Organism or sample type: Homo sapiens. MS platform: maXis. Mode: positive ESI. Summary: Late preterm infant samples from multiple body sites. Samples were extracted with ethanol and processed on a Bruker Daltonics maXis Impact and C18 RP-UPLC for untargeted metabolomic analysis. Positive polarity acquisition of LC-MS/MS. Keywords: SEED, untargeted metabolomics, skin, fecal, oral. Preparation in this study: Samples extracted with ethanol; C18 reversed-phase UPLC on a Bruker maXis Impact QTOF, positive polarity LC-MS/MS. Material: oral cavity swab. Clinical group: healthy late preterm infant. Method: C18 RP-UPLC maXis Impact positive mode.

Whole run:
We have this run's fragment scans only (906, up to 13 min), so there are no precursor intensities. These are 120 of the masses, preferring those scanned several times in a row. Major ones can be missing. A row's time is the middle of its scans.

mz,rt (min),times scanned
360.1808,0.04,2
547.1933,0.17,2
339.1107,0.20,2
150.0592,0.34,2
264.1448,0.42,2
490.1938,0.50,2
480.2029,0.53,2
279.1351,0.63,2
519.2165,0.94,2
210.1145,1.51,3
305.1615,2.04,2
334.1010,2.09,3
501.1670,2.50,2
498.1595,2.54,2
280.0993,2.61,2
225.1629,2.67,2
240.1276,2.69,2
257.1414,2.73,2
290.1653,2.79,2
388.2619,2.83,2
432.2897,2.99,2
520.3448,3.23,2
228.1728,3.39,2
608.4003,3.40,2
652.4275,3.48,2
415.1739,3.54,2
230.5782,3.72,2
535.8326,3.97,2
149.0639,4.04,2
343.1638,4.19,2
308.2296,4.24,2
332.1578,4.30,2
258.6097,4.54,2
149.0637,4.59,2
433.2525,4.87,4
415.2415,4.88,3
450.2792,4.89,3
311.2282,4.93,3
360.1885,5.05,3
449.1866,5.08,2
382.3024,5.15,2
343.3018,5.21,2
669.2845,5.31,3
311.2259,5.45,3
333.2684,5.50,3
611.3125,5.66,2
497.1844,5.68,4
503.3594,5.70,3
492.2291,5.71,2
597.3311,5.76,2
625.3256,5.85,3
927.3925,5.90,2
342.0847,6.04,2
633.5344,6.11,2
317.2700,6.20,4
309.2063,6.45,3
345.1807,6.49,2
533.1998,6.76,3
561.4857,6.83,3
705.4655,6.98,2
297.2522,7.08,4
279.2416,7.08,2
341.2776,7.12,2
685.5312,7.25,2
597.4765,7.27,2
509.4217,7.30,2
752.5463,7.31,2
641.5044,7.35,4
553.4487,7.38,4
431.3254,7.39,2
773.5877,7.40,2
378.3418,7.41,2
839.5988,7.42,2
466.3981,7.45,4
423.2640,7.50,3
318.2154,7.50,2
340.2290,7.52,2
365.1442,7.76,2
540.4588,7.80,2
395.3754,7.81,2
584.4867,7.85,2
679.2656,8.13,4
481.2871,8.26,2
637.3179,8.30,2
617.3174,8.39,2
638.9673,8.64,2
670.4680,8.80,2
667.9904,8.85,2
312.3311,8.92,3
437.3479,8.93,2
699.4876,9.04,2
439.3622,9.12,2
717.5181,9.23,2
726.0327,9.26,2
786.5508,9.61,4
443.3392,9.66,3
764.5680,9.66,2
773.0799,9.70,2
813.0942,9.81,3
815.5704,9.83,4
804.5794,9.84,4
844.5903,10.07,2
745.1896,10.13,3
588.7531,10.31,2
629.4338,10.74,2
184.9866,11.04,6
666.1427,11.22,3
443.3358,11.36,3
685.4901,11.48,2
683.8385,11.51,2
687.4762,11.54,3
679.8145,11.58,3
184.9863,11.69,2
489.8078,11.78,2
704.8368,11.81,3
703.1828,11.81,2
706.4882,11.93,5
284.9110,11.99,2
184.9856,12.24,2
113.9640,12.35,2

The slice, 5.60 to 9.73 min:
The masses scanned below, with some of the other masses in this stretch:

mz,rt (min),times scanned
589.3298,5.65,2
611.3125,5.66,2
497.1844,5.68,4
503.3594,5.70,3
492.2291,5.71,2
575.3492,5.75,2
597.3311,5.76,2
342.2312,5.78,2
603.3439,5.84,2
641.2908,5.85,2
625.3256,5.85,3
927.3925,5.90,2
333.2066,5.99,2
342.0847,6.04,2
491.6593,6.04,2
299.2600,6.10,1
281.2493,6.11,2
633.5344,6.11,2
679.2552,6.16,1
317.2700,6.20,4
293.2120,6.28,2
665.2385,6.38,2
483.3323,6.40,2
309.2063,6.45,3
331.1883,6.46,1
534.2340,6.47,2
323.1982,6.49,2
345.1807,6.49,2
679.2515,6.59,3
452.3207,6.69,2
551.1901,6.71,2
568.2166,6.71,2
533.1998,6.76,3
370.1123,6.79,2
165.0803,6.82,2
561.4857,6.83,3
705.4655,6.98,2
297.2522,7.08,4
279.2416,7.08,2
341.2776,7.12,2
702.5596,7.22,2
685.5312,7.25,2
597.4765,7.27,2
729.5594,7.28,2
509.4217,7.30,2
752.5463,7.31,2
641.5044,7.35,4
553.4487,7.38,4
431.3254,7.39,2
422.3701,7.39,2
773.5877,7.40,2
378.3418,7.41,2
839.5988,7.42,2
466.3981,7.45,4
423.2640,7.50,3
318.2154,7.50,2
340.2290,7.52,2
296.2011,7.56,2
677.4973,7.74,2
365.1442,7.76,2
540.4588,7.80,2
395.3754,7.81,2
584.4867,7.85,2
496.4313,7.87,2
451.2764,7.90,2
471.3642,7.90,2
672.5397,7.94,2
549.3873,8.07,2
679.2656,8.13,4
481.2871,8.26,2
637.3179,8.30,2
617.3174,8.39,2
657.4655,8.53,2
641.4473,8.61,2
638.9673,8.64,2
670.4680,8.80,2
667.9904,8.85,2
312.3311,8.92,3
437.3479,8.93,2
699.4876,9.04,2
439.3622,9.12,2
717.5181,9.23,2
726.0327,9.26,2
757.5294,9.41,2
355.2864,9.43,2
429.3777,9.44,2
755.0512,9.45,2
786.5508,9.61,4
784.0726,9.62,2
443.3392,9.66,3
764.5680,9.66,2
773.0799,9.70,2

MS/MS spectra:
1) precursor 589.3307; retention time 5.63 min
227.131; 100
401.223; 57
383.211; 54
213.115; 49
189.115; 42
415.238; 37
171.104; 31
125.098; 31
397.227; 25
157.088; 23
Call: Ranked ion formulas (unconfirmed): C35H45N2O6+ 0.08.

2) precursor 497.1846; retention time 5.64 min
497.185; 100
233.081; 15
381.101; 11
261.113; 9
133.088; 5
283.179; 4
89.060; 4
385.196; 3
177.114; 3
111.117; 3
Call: C25H30NaO9+; most likely C25H30O9 as [M+Na]+. No structure assigned. Confidence 0.82. Class: Benzene and substituted derivatives. A better scan would help confirm this.
Assigned peaks:
  497.185 C25H30NaO9+ (precursor)
  381.101 C19H18NaO7+
  177.114 C8H17O4+
  133.088 C6H13O3+
  111.117 C8H15+
  89.060 C4H9O2+

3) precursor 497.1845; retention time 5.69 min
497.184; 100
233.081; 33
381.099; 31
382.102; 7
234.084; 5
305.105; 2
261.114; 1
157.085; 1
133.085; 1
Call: C25H30NaO9+; most likely C25H30O9 as [M+Na]+. No structure assigned. Confidence 0.92. Class: Benzene and substituted derivatives.
Assigned peaks:
  497.184 C25H30NaO9+ (precursor)
  381.099 C19H18NaO7+
  305.105 C16H17O6+
  133.085 C6H13O3+

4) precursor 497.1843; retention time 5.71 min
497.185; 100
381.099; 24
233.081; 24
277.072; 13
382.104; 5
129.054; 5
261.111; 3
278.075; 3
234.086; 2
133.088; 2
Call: C25H30NaO9+; most likely C25H30O9 as [M+Na]+. No structure assigned. Confidence 0.87.
Assigned peaks:
  497.185 C25H30NaO9+ (precursor)
  381.099 C19H18NaO7+
  133.088 C6H13O3+

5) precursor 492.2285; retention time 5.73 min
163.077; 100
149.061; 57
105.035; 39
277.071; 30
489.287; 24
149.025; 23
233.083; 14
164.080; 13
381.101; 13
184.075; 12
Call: Comes out with scan 2, and together they fit one molecule, C25H30O9, as [M+Na]+ there and [M+NH4]+ here. The ion is then C25H34NO9+.
Assigned peaks:
  277.071 C14H13O6+
  233.083 C13H13O4+
  163.077 C10H11O2+
  149.061 C9H9O2+
  149.025 C8H5O3+
  105.035 C7H5O+

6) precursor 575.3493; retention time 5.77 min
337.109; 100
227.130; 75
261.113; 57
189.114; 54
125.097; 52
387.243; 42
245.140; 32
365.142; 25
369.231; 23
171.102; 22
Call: Tentative composition C29H51O11+. A better scan would help confirm this. Confidence 0.68.
Assigned peaks:
  387.243 C20H35O7+
  369.231 C20H33O6+
  261.113 C15H17O4+
  245.140 C12H21O5+
  227.130 C12H19O4+
  189.114 C9H17O4+
  171.102 C9H15O3+
  125.097 C8H13O+

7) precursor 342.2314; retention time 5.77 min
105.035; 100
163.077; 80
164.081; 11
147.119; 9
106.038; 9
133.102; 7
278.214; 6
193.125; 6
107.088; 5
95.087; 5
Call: C18H32NO5+; most likely C18H28O5 as [M+NH4]+. No structure assigned. A better scan would help confirm this. Confidence 0.80.
Ranked candidates for C18H28O5 [M+NH4]+:
  2-[2-(2-ethoxypropoxy)propoxy]propyl benzoate, CCOC(C)COC(C)COC(C)COC(=O)c1ccccc1 0.17
  CC(C)OCC(C)OCCOCC(C)OC(=O)c1ccccc1 0.04
  other 0.79
Assigned peaks:
  278.214 C17H28NO2+
  193.125 C12H17O2+
  163.077 C10H11O2+
  147.119 C11H15+
  133.102 C10H13+
  105.035 C7H5O+
  95.087 C7H11+

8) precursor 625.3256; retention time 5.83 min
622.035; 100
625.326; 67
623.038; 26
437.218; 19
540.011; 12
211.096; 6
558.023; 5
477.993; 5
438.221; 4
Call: Tentative composition C30H50NaO12+. A better scan would help confirm this. Much of the strong signal is not assigned to this ion.

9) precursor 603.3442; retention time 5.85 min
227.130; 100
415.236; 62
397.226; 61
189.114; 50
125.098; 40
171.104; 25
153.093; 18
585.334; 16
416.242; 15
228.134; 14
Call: Tentative composition C30H51O12+.
Assigned peaks:
  585.334 C30H49O11+
  415.236 C21H35O8+
  397.226 C21H33O7+
  227.130 C12H19O4+
  189.114 C9H17O4+
  171.104 C9H15O3+
  153.093 C9H13O2+
  125.098 C8H13O+

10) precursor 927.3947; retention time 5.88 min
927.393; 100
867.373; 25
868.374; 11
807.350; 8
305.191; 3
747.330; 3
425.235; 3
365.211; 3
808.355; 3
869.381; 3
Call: Neutral losses: C2H4O2 to 867.373, C6H12O6 to 747.330.

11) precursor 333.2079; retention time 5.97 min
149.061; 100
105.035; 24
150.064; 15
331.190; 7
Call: Tentative composition C18H30NaO4+. This ion alone may not settle the call. Confidence 0.88.
Assigned peaks:
  149.061 C9H9O2+
  105.035 C7H5O+

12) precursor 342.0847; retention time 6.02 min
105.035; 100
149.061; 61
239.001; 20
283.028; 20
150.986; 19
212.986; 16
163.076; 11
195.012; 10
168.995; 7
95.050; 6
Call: Ranked ion formulas (unconfirmed): C13H17N3O6P+ 0.19.

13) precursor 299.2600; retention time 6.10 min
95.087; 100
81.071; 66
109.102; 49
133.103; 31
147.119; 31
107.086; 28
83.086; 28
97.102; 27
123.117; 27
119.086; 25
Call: A weak lead: FA 16:1;O ethyl ester, C18H34O3, [M+H]+. Confidence 0.56.
Assigned peaks:
  147.119 C11H15+
  133.103 C10H13+
  123.117 C9H15+
  119.086 C9H11+
  109.102 C8H13+
  107.086 C8H11+
  97.102 C7H13+
  95.087 C7H11+
  83.086 C6H11+
  81.071 C6H9+

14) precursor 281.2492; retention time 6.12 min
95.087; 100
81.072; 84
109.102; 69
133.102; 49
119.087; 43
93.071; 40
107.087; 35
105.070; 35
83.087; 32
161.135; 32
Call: Elutes with scan 13, and together they fit one molecule, C18H34O3, as [M+H]+ there and [M+H-H2O]+ here. The ion is then C18H33O2+.
Assigned peaks:
  133.102 C10H13+
  119.087 C9H11+
  109.102 C8H13+
  107.087 C8H11+
  105.070 C8H9+
  95.087 C7H11+
  93.071 C7H9+
  83.087 C6H11+
  81.072 C6H9+

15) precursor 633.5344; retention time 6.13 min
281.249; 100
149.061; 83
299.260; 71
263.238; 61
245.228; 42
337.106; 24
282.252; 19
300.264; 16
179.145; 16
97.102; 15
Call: Tentative composition C36H73O8+. A better scan would help confirm this. Confidence 0.84.
Assigned peaks:
  299.260 C18H35O3+
  281.249 C18H33O2+
  263.238 C18H31O+
  245.228 C18H29+
  179.145 C12H19O+
  149.061 C9H9O2+
  97.102 C7H13+

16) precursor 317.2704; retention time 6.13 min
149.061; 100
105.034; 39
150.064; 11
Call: C18H37O4+; most likely C18H36O4 as [M+H]+. No structure assigned.

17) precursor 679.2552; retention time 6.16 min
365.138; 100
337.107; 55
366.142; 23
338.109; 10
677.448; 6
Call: Ranked ion formulas (unconfirmed): C40H39O10+ 0.15.

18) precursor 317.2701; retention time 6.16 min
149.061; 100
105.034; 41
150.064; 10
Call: C18H37O4+; most likely C18H36O4 as [M+H]+. No structure assigned.

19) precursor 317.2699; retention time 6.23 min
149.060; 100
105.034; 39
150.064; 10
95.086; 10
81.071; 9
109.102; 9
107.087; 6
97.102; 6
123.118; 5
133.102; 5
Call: C18H37O4+; most likely C18H36O4 as [M+H]+. No structure assigned.

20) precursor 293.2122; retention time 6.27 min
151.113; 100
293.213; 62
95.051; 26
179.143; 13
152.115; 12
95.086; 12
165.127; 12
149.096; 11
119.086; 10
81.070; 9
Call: Ion formula C18H29O3+; adduct and structure open. Confidence 1.00.
Assigned peaks:
  293.213 C18H29O3+ (precursor)
  179.143 C12H19O+
  165.127 C11H17O+
  151.113 C10H15O+
  149.096 C10H13O+
  119.086 C9H11+
  95.086 C7H11+
  95.051 C6H7O+
  81.070 C6H9+

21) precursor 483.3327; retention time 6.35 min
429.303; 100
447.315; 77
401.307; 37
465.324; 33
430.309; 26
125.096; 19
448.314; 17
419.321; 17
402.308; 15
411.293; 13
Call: Ion formula C27H47O7+; adduct and structure open. Confidence 0.99.
Assigned peaks:
  465.324 C27H45O6+
  447.315 C27H43O5+
  429.303 C27H41O4+
  419.321 C26H43O4+
  411.293 C27H39O3+
  401.307 C26H41O3+
  125.096 C8H13O+

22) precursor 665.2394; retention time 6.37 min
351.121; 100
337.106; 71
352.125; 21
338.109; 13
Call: Ranked ion formulas (unconfirmed): C39H37O10+ 0.23.

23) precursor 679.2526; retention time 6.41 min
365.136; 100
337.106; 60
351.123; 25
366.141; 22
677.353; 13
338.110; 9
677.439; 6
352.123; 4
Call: C38H40NaO10+; most likely C19H20O5 as [2M+Na]+. No structure assigned. This ion alone may not settle the call. Confidence 0.74.

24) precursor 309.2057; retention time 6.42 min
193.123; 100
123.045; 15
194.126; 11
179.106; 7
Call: C18H29O4+; most likely C18H28O4 as [M+H]+. No structure assigned. Confidence 0.78.
Assigned peaks:
  193.123 C12H17O2+
  179.106 C11H15O2+
  123.045 C7H7O2+

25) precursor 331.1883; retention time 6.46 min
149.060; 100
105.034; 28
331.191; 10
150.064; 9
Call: Comes out with scan 24, and together they fit one molecule, C18H28O4, as [M+H]+ there and [M+Na]+ here. Tentatively 2-(2-heptoxyethoxy)ethyl benzoate, CCCCCCCOCCOCCOC(=O)c1ccccc1 (C18H28O4, [M+Na]+). Confidence 0.58.
Ranked candidates for C18H28O4 [M+Na]+:
  2-(2-heptoxyethoxy)ethyl benzoate, CCCCCCCOCCOCCOC(=O)c1ccccc1 0.58
  other 0.42
Assigned peaks:
  331.191 C18H28NaO4+ (precursor)
  105.034 C7H5O+

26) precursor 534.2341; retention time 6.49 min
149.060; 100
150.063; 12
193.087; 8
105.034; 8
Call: C27H36NO10+; most likely C27H32O10 as [M+NH4]+. No structure assigned. Confidence 0.93. Class: Benzene and substituted derivatives.
Ranked candidates for C27H32O10 [M+NH4]+:
  O=C(CCCC(=O)OCCOCCOC(=O)c1ccccc1)OCCOCCOC(=O)c1ccccc1 (in silico) 0.17
  CC(CC(=O)OCCOCCOC(=O)c1ccccc1)C(=O)OCCOCCOC(=O)c1ccccc1 (in silico) 0.03
  other 0.80
Assigned peaks:
  193.087 C11H13O3+
  149.060 C9H9O2+
  105.034 C7H5O+

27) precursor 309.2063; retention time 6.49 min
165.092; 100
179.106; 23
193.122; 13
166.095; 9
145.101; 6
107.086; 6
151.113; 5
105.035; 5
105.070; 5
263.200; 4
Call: Appears at about the same time as scan 25, and the two masses fit one molecule, C18H28O4, as [M+Na]+ there and [M+H]+ here. That would make the ion C18H29O4+.
Assigned peaks:
  263.200 C17H27O2+
  193.122 C12H17O2+
  179.106 C11H15O2+
  165.092 C10H13O2+
  151.113 C10H15O+
  145.101 C11H13+
  107.086 C8H11+
  105.070 C8H9+
  105.035 C7H5O+

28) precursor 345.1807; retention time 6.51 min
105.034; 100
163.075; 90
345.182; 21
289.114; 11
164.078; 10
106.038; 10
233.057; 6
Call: C15H31NaO5P+; most likely C15H31O5P as [M+Na]+. No structure assigned. Confidence 0.73. Class: Organic phosphonic acids and derivatives. A better scan would help confirm this.
Ranked candidates for C15H31O5P [M+Na]+:
  butyl 3-dibutoxyphosphorylpropanoate, CCCCOC(=O)CCP(=O)(OCCCC)OCCCC 0.33
  butyl 2-dibutoxyphosphorylpropanoate, CCCCOC(=O)C(C)P(=O)(OCCCC)OCCCC 0.05
  other 0.62
Assigned peaks:
  345.182 C15H31NaO5P+ (precursor)
  233.057 C7H15NaO5P+
  105.034 C7H5O+

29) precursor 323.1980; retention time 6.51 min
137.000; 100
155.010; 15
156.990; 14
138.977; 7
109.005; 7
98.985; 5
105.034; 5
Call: Comes out with scan 28, and the two masses fit one molecule, C15H31O5P, as [M+Na]+ there and [M+H]+ here. So this ion is probably C15H32O5P+.
Ranked candidates for C15H31O5P [M+H]+:
  butyl 3-dibutoxyphosphorylpropanoate, CCCCOC(=O)CCP(=O)(OCCCC)OCCCC 0.49
  other 0.51
Assigned peaks:
  155.010 C3H8O5P+
  137.000 C3H6O4P+
  109.005 C2H6O3P+
  105.034 C7H5O+
  98.985 H4O4P+

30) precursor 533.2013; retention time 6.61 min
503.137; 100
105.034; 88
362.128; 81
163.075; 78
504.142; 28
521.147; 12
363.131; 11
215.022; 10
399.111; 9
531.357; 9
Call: Tentative composition C26H26FN8O4+. This spectrum alone may not be enough to confirm it. Confidence 0.72.
Ranked candidates for C26H25FN8O4 [M+H]+:
  C#CCN(Cc1cc2c(=O)[nH]c(C)nc2cc1C)c1ccc(C(=O)NC(CCc2nn[nH]n2)C(=O)O)c(F)c1 0.50
  other 0.50

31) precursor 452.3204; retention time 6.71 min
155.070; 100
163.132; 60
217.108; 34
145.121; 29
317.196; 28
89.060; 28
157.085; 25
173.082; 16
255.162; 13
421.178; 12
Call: [M+NH4]+ of C22H42O8; a weak lead is Bis[2-(2-butoxyethoxy)ethyl] hexandioate, CCCCOCCOCCOC(=O)CCCCC(=O)OCCOCCOCCCC or something close to it. Confidence 0.63.
Ranked candidates for C22H42O8 [M+NH4]+:
  Bis[2-(2-butoxyethoxy)ethyl] hexandioate, CCCCOCCOCCOC(=O)CCCCC(=O)OCCOCCOCCCC 0.37
  other 0.63
Assigned peaks:
  217.108 C10H17O5+
  173.082 C8H13O4+
  155.070 C8H11O3+
  89.060 C4H9O2+

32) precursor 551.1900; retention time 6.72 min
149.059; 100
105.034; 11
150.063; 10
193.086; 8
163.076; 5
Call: Tentative composition C30H31O10+. A better scan would help confirm this. Confidence 0.82.
Assigned peaks:
  193.086 C11H13O3+
  163.076 C10H11O2+
  149.059 C9H9O2+
  105.034 C7H5O+

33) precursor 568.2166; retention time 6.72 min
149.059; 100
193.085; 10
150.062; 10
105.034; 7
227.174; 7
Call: C30H34NO10+; most likely C30H30O10 as [M+NH4]+. No structure assigned. Confidence 0.97.
Ranked candidates for C30H30O10 [M+NH4]+:
  O=C(OCCOCCOC(=O)c1ccccc1C(=O)OCCOCCOC(=O)c1ccccc1)c1ccccc1 (in silico) 0.19
  other 0.81
Assigned peaks:
  193.085 C11H13O3+
  149.059 C9H9O2+
  105.034 C7H5O+

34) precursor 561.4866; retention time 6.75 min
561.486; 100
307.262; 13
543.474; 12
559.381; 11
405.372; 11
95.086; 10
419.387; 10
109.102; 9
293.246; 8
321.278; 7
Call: Tentative composition C36H65O4+. A better scan would help confirm this. Confidence 0.88.
Assigned peaks:
  561.486 C36H65O4+ (precursor)
  419.387 C28H51O2+
  405.372 C27H49O2+
  321.278 C21H37O2+
  307.262 C20H35O2+
  293.246 C19H33O2+
  109.102 C8H13+
  95.086 C7H11+

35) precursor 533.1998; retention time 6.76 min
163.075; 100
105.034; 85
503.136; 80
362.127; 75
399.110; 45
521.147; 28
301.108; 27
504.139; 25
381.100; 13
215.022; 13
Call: Tentative composition C26H26FN8O4+. This spectrum alone may not be enough to confirm it. Confidence 0.69.
Ranked candidates for C26H25FN8O4 [M+H]+:
  C#CCN(Cc1cc2c(=O)[nH]c(C)nc2cc1C)c1ccc(C(=O)NC(CCc2nn[nH]n2)C(=O)O)c(F)c1 0.50
  other 0.50

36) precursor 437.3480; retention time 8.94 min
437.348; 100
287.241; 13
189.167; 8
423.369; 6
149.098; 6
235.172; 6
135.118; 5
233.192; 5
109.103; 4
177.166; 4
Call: Ion formula C30H45O2+; adduct and structure open. Confidence 1.00. Class: Prenol lipids.
Ranked candidates for C30H44O2 [M+H]+:
  CC1CCC2(C)CCC3(C)C(=CC(=O)C4C5(C)C=CC(=O)C(C)(C)C5CCC43C)C2C1C (in silico) 0.08
  CC1(C)CCC2(C)CCC3(C)C(=CC(=O)C4C5(C)C=CC(=O)C(C)(C)C5CCC43C)C2C1 (in silico) 0.05
  other 0.87
Assigned peaks:
  437.348 C30H45O2+ (precursor)
  287.241 C20H31O+
  235.172 C15H23O2+
  233.192 C16H25O+
  189.167 C14H21+
  177.166 C13H21+
  149.098 C10H13O+
  135.118 C10H15+
  109.103 C8H13+

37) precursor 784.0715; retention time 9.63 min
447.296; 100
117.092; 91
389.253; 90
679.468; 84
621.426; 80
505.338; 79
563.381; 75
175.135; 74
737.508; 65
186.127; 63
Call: No annotation.

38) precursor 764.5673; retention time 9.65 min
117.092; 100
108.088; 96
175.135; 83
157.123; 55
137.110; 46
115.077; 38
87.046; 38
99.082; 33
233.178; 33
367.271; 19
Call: A weak lead: PC O-36:6, C44H78NO7P, [M+H]+. A better scan would help confirm this. Confidence 0.58.
Assigned peaks:
  175.135 C9H19O3+
  157.123 C9H17O2+
  117.092 C6H13O2+
  115.077 C6H11O2+
  99.082 C6H11O+
  87.046 C4H7O2+

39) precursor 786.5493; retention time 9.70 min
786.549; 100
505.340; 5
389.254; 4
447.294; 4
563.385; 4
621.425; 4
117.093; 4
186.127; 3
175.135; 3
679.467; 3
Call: Comes out with scan 38, and together they fit one molecule, C44H78NO7P, as [M+H]+ there and [M+Na]+ here. The ion is then C44H78NNaO7P+.
Assigned peaks:
  786.549 C44H78NNaO7P+ (precursor)
  175.135 C9H19O3+
  117.093 C6H13O2+

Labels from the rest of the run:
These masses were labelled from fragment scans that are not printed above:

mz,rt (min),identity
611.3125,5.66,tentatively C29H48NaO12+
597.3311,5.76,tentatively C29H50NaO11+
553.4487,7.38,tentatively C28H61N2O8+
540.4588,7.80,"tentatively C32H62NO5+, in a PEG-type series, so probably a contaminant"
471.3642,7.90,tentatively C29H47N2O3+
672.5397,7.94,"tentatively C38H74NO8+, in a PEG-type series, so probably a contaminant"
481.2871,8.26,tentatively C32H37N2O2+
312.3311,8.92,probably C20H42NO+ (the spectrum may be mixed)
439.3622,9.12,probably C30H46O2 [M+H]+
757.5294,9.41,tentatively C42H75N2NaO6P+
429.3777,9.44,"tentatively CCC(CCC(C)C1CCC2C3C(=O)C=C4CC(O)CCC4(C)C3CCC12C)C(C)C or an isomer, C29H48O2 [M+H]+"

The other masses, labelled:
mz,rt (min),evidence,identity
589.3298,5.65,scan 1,unassigned
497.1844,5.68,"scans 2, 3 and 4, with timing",probably [M+Na]+ of the molecule that gives 492.2291 (C25H30O9)
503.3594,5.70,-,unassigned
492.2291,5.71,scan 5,probably C25H30O9 [M+NH4]+
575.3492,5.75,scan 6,tentatively C29H51O11+
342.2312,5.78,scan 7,probably C18H28O5 [M+NH4]+
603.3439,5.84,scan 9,tentatively C30H51O12+
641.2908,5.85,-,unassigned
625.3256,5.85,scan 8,tentatively C30H50NaO12+ (the spectrum may be mixed)
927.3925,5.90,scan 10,unassigned
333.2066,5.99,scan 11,tentatively C18H30NaO4+
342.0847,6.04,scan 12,unassigned
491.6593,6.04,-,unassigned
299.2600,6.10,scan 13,"tentatively FA 16:1;O ethyl ester, C18H34O3 [M+H]+"
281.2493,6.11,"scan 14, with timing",probably [M+H-H2O]+ of the molecule that gives 299.2600 (tentatively FA 16:1;O ethyl ester)
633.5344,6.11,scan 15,tentatively C36H73O8+
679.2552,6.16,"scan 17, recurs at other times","unassigned (perhaps background, or a peak's tail)"
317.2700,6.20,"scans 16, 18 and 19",probably C18H36O4 [M+H]+
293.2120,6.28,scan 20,C18H29O3+
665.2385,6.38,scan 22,unassigned
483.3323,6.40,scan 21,C27H47O7+
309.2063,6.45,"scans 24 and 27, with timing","probably [M+H]+ of the molecule that gives 331.1883 (tentatively 2-(2-heptoxyethoxy)ethyl benzoate), usually a lab contaminant"
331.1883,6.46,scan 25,"tentatively 2-(2-heptoxyethoxy)ethyl benzoate, C18H28O4 [M+Na]+, usually a lab contaminant"
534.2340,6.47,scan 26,probably C27H32O10 [M+NH4]+
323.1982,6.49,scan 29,probably C15H31O5P [M+H]+
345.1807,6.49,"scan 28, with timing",probably [M+Na]+ of the molecule that gives 323.1982 (C15H31O5P)
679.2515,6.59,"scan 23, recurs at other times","probably C19H20O5 [2M+Na]+ (perhaps background, or a peak's tail)"
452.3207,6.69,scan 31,"tentatively Bis[2-(2-butoxyethoxy)ethyl] hexandioate or an isomer, C22H42O8 [M+NH4]+, usually a lab contaminant"
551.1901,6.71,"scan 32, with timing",probably [M+H]+ of the molecule that gives 568.2166 (C30H30O10)
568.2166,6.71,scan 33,probably C30H30O10 [M+NH4]+
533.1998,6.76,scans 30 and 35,tentatively C26H26FN8O4+
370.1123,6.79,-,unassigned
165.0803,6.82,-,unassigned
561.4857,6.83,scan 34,tentatively C36H65O4+
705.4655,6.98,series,"probably a PEG-type polymer or detergent, in a series with steps of C2H4O"
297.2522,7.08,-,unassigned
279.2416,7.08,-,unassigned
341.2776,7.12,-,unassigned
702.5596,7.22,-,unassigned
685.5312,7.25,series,"probably a PEG-type polymer or detergent, in a series with steps of C2H4O"
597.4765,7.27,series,"probably a PEG-type polymer or detergent, in a series with steps of C2H4O"
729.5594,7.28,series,"probably a PEG-type polymer or detergent, in a series with steps of C2H4O"
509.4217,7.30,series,"probably a PEG-type polymer or detergent, in a series with steps of C2H4O"
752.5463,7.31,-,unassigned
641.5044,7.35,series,"probably a PEG-type polymer or detergent, in a series with steps of C2H4O"
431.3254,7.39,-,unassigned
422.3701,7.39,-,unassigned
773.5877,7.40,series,"probably a PEG-type polymer or detergent, in a series with steps of C2H4O"
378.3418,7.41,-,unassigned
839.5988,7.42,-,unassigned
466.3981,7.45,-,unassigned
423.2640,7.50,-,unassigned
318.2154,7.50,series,"probably a PEG-type polymer or detergent, in a series with steps of C2H4O"
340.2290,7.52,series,"probably a PEG-type polymer or detergent, in a series with steps of C2H4O"
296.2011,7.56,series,"probably a PEG-type polymer or detergent, in a series with steps of C2H4O"
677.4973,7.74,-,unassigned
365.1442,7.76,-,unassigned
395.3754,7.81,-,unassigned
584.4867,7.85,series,"probably a PEG-type polymer or detergent, in a series with steps of C2H4O"
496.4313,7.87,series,"probably a PEG-type polymer or detergent, in a series with steps of C2H4O"
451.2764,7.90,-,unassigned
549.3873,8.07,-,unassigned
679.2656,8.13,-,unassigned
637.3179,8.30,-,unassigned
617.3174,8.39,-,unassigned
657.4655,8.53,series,"probably a PEG-type polymer or detergent, in a series with steps of C2H4O"
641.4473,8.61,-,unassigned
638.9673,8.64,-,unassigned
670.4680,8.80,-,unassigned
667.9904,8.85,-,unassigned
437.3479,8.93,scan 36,C30H45O2+
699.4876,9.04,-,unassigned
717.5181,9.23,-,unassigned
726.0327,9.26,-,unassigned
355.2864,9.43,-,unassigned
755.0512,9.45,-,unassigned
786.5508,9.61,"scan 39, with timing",probably [M+Na]+ of the molecule that gives 764.5680 (tentatively PC O-36:6)
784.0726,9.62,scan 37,unassigned
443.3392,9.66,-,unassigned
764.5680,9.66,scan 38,"tentatively PC O-36:6, C44H78NO7P [M+H]+"
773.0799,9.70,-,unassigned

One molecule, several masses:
- At 5.71 min, 2 masses probably come from one molecule, C25H30O9: 492.2291 [M+NH4]+ and 497.1844 [M+Na]+.
- At 6.10 min, 2 masses probably come from one molecule, tentatively FA 16:1;O ethyl ester (C18H34O3): 299.2600 [M+H]+ and 281.2493 [M+H-H2O]+.
- At 6.46 min, 2 masses probably come from one molecule, tentatively 2-(2-heptoxyethoxy)ethyl benzoate (C18H28O4), usually a lab contaminant: 331.1883 [M+Na]+ and 309.2063 [M+H]+.
- At 6.49 min, 2 masses probably come from one molecule, C15H31O5P: 323.1982 [M+H]+ and 345.1807 [M+Na]+.
- At 6.71 min, 2 masses probably come from one molecule, C30H30O10: 568.2166 [M+NH4]+ and 551.1901 [M+H]+.
- At 9.66 min, 2 masses probably come from one molecule, tentatively PC O-36:6 (C44H78NO7P): 764.5680 [M+H]+ and 786.5508 [M+Na]+.